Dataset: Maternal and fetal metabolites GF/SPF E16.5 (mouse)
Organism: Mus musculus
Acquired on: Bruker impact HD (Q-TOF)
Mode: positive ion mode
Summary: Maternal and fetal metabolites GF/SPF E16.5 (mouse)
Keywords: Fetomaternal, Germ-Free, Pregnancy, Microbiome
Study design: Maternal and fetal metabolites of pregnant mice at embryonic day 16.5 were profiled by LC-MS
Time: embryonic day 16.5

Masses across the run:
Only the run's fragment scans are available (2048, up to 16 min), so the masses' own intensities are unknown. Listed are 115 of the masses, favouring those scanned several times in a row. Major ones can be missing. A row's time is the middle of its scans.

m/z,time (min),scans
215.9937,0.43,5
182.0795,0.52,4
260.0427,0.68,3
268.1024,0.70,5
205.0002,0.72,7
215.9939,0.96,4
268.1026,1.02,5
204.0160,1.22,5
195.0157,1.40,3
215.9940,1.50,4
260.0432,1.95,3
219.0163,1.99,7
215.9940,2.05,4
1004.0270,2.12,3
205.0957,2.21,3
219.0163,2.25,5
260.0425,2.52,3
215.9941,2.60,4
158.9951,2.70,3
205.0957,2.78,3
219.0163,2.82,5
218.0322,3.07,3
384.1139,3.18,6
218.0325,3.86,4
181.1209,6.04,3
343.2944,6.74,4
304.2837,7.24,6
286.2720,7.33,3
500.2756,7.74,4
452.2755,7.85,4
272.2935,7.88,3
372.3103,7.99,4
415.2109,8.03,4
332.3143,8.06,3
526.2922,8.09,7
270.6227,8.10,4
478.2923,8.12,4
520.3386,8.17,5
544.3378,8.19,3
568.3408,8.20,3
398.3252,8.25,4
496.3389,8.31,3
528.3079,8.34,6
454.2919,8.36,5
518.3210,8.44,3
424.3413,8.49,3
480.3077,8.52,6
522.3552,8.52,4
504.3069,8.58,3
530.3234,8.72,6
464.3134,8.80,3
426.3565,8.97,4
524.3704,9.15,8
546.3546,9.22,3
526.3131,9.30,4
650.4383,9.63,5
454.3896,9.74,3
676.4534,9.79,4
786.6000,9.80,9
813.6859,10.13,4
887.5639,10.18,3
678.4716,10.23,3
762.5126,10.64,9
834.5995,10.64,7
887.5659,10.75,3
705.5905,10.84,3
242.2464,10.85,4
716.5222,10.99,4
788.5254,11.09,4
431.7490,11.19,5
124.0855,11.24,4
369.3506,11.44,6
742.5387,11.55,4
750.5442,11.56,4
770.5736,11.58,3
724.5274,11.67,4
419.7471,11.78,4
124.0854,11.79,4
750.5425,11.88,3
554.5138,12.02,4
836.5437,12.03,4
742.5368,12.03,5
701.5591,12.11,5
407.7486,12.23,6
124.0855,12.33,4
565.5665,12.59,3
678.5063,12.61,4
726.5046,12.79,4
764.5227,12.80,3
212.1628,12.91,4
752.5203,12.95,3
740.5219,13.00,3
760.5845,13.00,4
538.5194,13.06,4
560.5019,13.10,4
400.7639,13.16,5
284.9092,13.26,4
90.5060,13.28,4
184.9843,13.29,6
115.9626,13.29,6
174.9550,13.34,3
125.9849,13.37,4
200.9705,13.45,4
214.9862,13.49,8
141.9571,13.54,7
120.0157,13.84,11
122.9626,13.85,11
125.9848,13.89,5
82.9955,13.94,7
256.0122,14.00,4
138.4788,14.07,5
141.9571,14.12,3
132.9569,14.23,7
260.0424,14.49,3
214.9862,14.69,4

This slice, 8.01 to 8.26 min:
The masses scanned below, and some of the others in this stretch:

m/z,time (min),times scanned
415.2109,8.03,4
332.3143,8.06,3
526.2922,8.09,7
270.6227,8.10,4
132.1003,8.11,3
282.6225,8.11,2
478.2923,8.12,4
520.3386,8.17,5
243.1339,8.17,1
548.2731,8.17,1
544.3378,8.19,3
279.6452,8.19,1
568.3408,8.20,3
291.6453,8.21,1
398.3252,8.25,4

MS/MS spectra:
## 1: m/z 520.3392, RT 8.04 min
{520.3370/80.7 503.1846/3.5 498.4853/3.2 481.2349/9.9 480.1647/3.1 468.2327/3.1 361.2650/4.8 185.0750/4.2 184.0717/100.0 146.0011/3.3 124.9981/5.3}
A weak lead: LPC 18:2, C26H50NO7P, [M+H]+. Estimated probability 0.58.
Peaks:
  184.0717 = C5H15NO4P+
  520.3370 = C26H51NO7P+ (precursor)

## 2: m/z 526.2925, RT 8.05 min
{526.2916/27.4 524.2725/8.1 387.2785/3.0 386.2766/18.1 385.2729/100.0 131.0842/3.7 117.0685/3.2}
lysophosphatidylethanolamine; LPE 22:6; C27H44NO7P; [M+H]+. Double-bond position and branching are not determined.
Peaks:
  385.2729 = C25H37O3+
  526.2916 = C27H45NO7P+ (precursor)

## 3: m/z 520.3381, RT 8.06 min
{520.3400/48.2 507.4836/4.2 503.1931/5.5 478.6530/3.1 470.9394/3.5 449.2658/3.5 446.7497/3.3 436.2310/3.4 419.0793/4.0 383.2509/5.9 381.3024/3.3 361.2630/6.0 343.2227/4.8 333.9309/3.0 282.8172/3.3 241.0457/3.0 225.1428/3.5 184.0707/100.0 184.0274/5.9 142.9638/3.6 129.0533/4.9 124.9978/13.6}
Ion formula C26H51NO7P+; adduct and structure open. A better scan would help confirm this.

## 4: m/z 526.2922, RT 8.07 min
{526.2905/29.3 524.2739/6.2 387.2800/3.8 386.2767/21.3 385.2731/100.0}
Level 3: LPE 22:6 | C27H44NO7P | [M+H]+. The chain is known only by its carbons and double bonds.
Peaks:
  385.2731 = C25H37O3+
  526.2905 = C27H45NO7P+ (precursor)

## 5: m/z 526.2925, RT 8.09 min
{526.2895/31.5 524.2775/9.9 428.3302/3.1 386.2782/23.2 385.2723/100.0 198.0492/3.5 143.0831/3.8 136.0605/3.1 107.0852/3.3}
lysophosphatidylethanolamine; LPE 22:6; C27H44NO7P; [M+H]+. Double-bond position and branching are not determined.
Peaks:
  385.2723 = C25H37O3+
  526.2895 = C27H45NO7P+ (precursor)

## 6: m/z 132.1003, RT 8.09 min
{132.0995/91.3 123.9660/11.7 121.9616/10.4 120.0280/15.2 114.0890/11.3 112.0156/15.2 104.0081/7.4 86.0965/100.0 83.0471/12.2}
Mass differences fit H2O to 114.0890.

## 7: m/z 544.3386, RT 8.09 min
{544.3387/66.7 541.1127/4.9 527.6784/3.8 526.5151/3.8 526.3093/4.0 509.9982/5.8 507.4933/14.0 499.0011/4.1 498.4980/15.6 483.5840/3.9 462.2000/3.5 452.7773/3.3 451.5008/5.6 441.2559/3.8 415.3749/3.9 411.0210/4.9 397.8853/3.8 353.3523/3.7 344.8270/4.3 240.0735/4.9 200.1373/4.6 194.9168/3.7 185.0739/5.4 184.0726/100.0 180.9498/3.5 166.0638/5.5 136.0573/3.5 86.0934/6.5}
A weak lead: LPC 20:4, C28H50NO7P, [M+H]+. Estimated probability 0.58.
Peaks:
  166.0638 = C12H8N+
  184.0726 = C5H15NO4P+
  544.3387 = C28H51NO7P+ (precursor)

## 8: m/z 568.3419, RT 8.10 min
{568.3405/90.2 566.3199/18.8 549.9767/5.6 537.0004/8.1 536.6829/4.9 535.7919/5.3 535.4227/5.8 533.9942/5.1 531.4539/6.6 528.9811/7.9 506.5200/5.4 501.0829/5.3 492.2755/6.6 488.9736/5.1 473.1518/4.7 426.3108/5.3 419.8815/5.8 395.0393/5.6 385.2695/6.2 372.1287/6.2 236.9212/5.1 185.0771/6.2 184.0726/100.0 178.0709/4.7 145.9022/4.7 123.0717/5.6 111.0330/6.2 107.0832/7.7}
A weak lead: LPC 22:6, C30H50NO7P, [M+H]+. Estimated probability 0.58.
Peaks:
  184.0726 = C5H15NO4P+
  385.2695 = C18H42O6P+
  426.3108 = C24H45NO3P+
  568.3405 = C30H51NO7P+ (precursor)

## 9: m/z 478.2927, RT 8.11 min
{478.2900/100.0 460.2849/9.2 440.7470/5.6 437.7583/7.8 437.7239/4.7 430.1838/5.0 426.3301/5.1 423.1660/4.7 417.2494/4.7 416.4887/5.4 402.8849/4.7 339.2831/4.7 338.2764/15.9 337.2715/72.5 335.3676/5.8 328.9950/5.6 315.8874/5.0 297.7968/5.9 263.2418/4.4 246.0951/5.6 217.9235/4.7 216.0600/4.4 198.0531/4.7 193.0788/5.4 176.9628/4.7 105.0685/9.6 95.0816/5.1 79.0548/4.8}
lysophosphatidylethanolamine; LPE 18:2; C23H44NO7P; [M+H]+.
Peaks:
  79.0548 = C6H7+
  105.0685 = C8H9+
  337.2715 = C21H37O3+
  478.2900 = C23H45NO7P+ (precursor)

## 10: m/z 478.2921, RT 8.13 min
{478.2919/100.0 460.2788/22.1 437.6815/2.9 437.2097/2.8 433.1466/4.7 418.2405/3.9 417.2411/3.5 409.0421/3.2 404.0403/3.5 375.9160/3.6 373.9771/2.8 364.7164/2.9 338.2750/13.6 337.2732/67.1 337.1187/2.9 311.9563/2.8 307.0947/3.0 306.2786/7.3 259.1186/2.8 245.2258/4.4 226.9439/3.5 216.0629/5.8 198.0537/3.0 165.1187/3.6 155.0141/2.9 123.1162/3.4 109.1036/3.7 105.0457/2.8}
LPE 18:2, C23H44NO7P, [M+H]+; lysophosphatidylethanolamine by its class-specific fragments. The chain is known only by its carbons and double bonds.
Peaks:
  123.1162 = C9H15+
  198.0537 = C12H8NO2+
  216.0629 = C5H15NO6P+
  245.2258 = C18H29+
  306.2786 = C20H36NO+
  307.0947 = C12H20O7P+
  337.2732 = C21H37O3+
  417.2411 = C21H38O6P+ (loss of C2H7NO)
  460.2788 = C23H43NO6P+ (loss of H2O)
  478.2919 = C23H45NO7P+ (precursor)

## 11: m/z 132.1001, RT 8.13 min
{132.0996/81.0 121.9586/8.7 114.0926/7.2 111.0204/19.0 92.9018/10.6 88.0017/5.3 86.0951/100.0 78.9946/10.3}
Mass differences fit CH2O2 to 86.0951.

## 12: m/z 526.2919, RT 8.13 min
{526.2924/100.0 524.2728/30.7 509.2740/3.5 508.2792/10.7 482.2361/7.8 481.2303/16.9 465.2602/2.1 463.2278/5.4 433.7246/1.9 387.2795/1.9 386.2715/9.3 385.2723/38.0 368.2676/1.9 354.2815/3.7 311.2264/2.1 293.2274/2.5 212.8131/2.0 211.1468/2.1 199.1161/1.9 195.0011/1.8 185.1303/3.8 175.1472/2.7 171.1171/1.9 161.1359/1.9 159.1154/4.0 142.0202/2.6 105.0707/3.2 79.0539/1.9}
Lipid: LPE 22:6 (C27H44NO7P, [M+H]+). Double-bond position and branching are not determined.
Peaks:
  79.0539 = C6H7+
  105.0707 = C8H9+
  159.1154 = C12H15+
  171.1171 = C13H15+
  175.1472 = C13H19+
  211.1468 = C16H19+
  293.2274 = C22H29+
  385.2723 = C25H37O3+
  481.2303 = C25H38O7P+ (loss of C2H7N)
  508.2792 = C27H43NO6P+ (loss of H2O)
  526.2924 = C27H45NO7P+ (precursor)

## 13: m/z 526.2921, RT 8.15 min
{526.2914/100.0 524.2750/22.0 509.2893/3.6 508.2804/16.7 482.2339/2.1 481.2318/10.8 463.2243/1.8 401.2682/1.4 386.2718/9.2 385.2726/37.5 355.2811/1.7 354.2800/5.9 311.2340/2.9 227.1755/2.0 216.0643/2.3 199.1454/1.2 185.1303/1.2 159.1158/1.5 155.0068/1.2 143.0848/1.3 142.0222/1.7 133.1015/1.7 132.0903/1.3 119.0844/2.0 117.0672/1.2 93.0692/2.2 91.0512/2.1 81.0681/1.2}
lysophosphatidylethanolamine; LPE 22:6; C27H44NO7P; [M+H]+. Double-bond position and branching are not determined.
Peaks:
  93.0692 = C7H9+
  119.0844 = C9H11+
  133.1015 = C10H13+
  216.0643 = C12H10NO3+
  354.2800 = C24H36NO+
  385.2726 = C25H37O3+
  463.2243 = C25H36O6P+
  481.2318 = C25H38O7P+ (loss of C2H7N)
  508.2804 = C27H43NO6P+ (loss of H2O)
  526.2914 = C27H45NO7P+ (precursor)

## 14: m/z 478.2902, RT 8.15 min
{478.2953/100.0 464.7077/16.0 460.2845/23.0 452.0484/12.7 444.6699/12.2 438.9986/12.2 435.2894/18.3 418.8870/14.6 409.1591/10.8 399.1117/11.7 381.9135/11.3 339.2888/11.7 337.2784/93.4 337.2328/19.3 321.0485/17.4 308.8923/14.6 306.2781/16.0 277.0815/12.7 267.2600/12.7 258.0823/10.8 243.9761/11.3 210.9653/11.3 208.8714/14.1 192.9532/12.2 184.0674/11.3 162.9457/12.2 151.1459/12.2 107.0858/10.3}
Ion formula C23H45NO7P+; adduct and structure open. A better scan would help confirm this. Much of the strong signal is not assigned to this ion.

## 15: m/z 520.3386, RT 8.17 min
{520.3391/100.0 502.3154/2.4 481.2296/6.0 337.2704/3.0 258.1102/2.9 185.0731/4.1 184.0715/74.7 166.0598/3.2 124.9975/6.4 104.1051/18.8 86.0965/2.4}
C26H51NO7P+; most likely C26H50NO7P as [M+H]+. No structure assigned. A better scan would help confirm this. Estimated probability 0.90.
Peaks:
  184.0715 = C5H15NO4P+
  520.3391 = C26H51NO7P+ (precursor)

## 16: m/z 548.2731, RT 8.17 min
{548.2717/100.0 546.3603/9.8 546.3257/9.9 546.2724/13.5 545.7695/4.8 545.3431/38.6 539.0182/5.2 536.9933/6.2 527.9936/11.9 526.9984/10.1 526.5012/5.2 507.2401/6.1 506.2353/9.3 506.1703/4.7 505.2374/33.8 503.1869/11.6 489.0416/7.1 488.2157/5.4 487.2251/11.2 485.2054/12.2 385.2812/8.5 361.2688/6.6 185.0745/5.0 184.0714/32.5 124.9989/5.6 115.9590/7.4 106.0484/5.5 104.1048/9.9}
Appears at about the same time as scan 2, and together they fit one molecule, C27H44NO7P, as [M+H]+ there and [M+Na]+ here. The ion is then C27H44NNaO7P+.

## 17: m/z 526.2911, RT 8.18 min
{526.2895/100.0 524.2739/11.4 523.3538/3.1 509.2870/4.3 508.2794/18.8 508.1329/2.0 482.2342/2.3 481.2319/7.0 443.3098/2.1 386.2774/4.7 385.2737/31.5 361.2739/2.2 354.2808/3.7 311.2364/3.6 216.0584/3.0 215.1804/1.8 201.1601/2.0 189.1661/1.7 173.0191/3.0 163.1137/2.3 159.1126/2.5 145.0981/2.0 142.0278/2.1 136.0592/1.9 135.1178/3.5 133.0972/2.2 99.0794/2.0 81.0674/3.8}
Level 3: LPE 22:6 | C27H44NO7P | [M+H]+. Double-bond position and branching are not determined.
Peaks:
  99.0794 = C6H11O+
  136.0592 = C4H10NO4+
  311.2364 = C22H31O+
  361.2739 = C23H37O3+
  385.2737 = C25H37O3+
  481.2319 = C25H38O7P+ (loss of C2H7N)
  508.2794 = C27H43NO6P+ (loss of H2O)
  509.2870 = C27H44NO6P+•
  526.2895 = C27H45NO7P+ (precursor)

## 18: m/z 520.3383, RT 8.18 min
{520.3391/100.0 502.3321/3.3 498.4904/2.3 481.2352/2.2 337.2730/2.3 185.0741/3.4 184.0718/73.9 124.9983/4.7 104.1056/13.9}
Level 3: LPC 18:2 | C26H50NO7P | [M+H]+. The chain is known only by its carbons and double bonds.
Peaks:
  104.1056 = C5H14NO+
  124.9983 = C2H6O4P+
  184.0718 = C5H15NO4P+
  520.3391 = C26H51NO7P+ (precursor)

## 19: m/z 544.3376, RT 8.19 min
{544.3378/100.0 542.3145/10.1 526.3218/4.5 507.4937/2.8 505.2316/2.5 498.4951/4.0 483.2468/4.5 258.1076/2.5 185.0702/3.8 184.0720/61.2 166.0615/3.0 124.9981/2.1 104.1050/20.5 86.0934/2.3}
A weak lead: LPC 20:4, C28H50NO7P, [M+H]+. Estimated probability 0.65.
Peaks:
  166.0615 = C5H13NO3P+
  184.0720 = C5H15NO4P+
  258.1076 = C8H21NO6P+
  544.3378 = C28H51NO7P+ (precursor)

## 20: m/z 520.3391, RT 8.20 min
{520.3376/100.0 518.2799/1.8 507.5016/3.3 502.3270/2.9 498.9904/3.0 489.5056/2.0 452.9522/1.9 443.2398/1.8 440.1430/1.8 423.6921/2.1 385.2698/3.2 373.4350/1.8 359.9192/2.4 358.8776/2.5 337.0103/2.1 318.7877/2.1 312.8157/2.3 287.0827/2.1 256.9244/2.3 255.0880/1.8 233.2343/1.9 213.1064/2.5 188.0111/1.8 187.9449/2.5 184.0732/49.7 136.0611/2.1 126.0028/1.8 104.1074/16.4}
Lipid: LPC 18:2 (C26H50NO7P, [M+H]+).
Peaks:
  104.1074 = C5H14NO+
  136.0611 = C4H10NO4+
  184.0732 = C5H15NO4P+
  502.3270 = C26H49NO6P+ (loss of H2O)
  520.3376 = C26H51NO7P+ (precursor)

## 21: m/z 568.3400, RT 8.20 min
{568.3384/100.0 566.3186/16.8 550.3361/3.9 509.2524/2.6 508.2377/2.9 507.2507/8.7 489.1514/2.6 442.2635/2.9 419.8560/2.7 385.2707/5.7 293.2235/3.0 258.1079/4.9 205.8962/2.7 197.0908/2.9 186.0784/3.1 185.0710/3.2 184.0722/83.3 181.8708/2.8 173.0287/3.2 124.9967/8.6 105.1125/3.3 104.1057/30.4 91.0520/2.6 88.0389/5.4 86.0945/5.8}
lysophosphatidylcholine; LPC 22:6; C30H50NO7P; [M+H]+. Double-bond position and branching are not determined.
Peaks:
  88.0389 = C3H6NO2+
  104.1057 = C5H14NO+
  184.0722 = C5H15NO4P+
  258.1079 = C8H21NO6P+
  568.3384 = C30H51NO7P+ (precursor)

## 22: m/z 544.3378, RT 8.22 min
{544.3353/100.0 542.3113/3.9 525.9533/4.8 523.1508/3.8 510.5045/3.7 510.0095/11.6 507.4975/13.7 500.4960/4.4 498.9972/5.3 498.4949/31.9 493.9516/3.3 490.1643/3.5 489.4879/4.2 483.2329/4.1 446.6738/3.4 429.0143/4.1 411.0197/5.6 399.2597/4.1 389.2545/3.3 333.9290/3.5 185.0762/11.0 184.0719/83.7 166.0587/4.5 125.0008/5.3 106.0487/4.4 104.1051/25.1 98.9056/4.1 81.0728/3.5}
C28H51NO7P+; most likely C28H50NO7P as [M+H]+. No structure assigned.

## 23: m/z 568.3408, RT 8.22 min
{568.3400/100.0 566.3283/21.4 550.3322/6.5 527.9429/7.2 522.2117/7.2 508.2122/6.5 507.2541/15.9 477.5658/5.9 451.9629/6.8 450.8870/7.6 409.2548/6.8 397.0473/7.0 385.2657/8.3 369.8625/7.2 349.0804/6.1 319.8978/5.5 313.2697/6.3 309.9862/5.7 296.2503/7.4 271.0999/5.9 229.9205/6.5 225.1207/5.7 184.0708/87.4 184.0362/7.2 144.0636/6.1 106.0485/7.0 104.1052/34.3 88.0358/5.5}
Fragments are those of a lysophosphatidylcholine. Mass fits LPC 22:6, C30H50NO7P, as [M+H]+. The chain is known only by its carbons and double bonds.
Peaks:
  106.0485 = C3H8NO3+
  184.0362 = C4H11NO5P+
  568.3400 = C30H51NO7P+ (precursor)

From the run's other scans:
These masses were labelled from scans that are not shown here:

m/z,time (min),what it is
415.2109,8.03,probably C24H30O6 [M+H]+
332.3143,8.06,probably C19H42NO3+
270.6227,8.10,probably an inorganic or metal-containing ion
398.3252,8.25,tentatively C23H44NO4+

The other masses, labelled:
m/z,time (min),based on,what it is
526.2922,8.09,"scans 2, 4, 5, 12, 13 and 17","LPE 22:6, C27H44NO7P [M+H]+"
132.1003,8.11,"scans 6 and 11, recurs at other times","not assigned (perhaps background, or a peak's tail)"
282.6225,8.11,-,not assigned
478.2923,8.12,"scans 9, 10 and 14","LPE 18:2, C23H44NO7P [M+H]+"
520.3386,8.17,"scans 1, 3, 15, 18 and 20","LPC 18:2, C26H50NO7P [M+H]+"
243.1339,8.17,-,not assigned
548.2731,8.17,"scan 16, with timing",probably [M+Na]+ of the molecule that gives 526.2922 (LPE 22:6)
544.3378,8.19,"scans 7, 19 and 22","tentatively LPC 20:4, C28H50NO7P [M+H]+"
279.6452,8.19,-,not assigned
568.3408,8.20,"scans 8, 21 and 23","LPC 22:6, C30H50NO7P [M+H]+"
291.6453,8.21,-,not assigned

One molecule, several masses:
- At 8.09 min, 2 masses probably come from one molecule, LPE 22:6 (C27H44NO7P): 526.2922 [M+H]+ and 548.2731 [M+Na]+.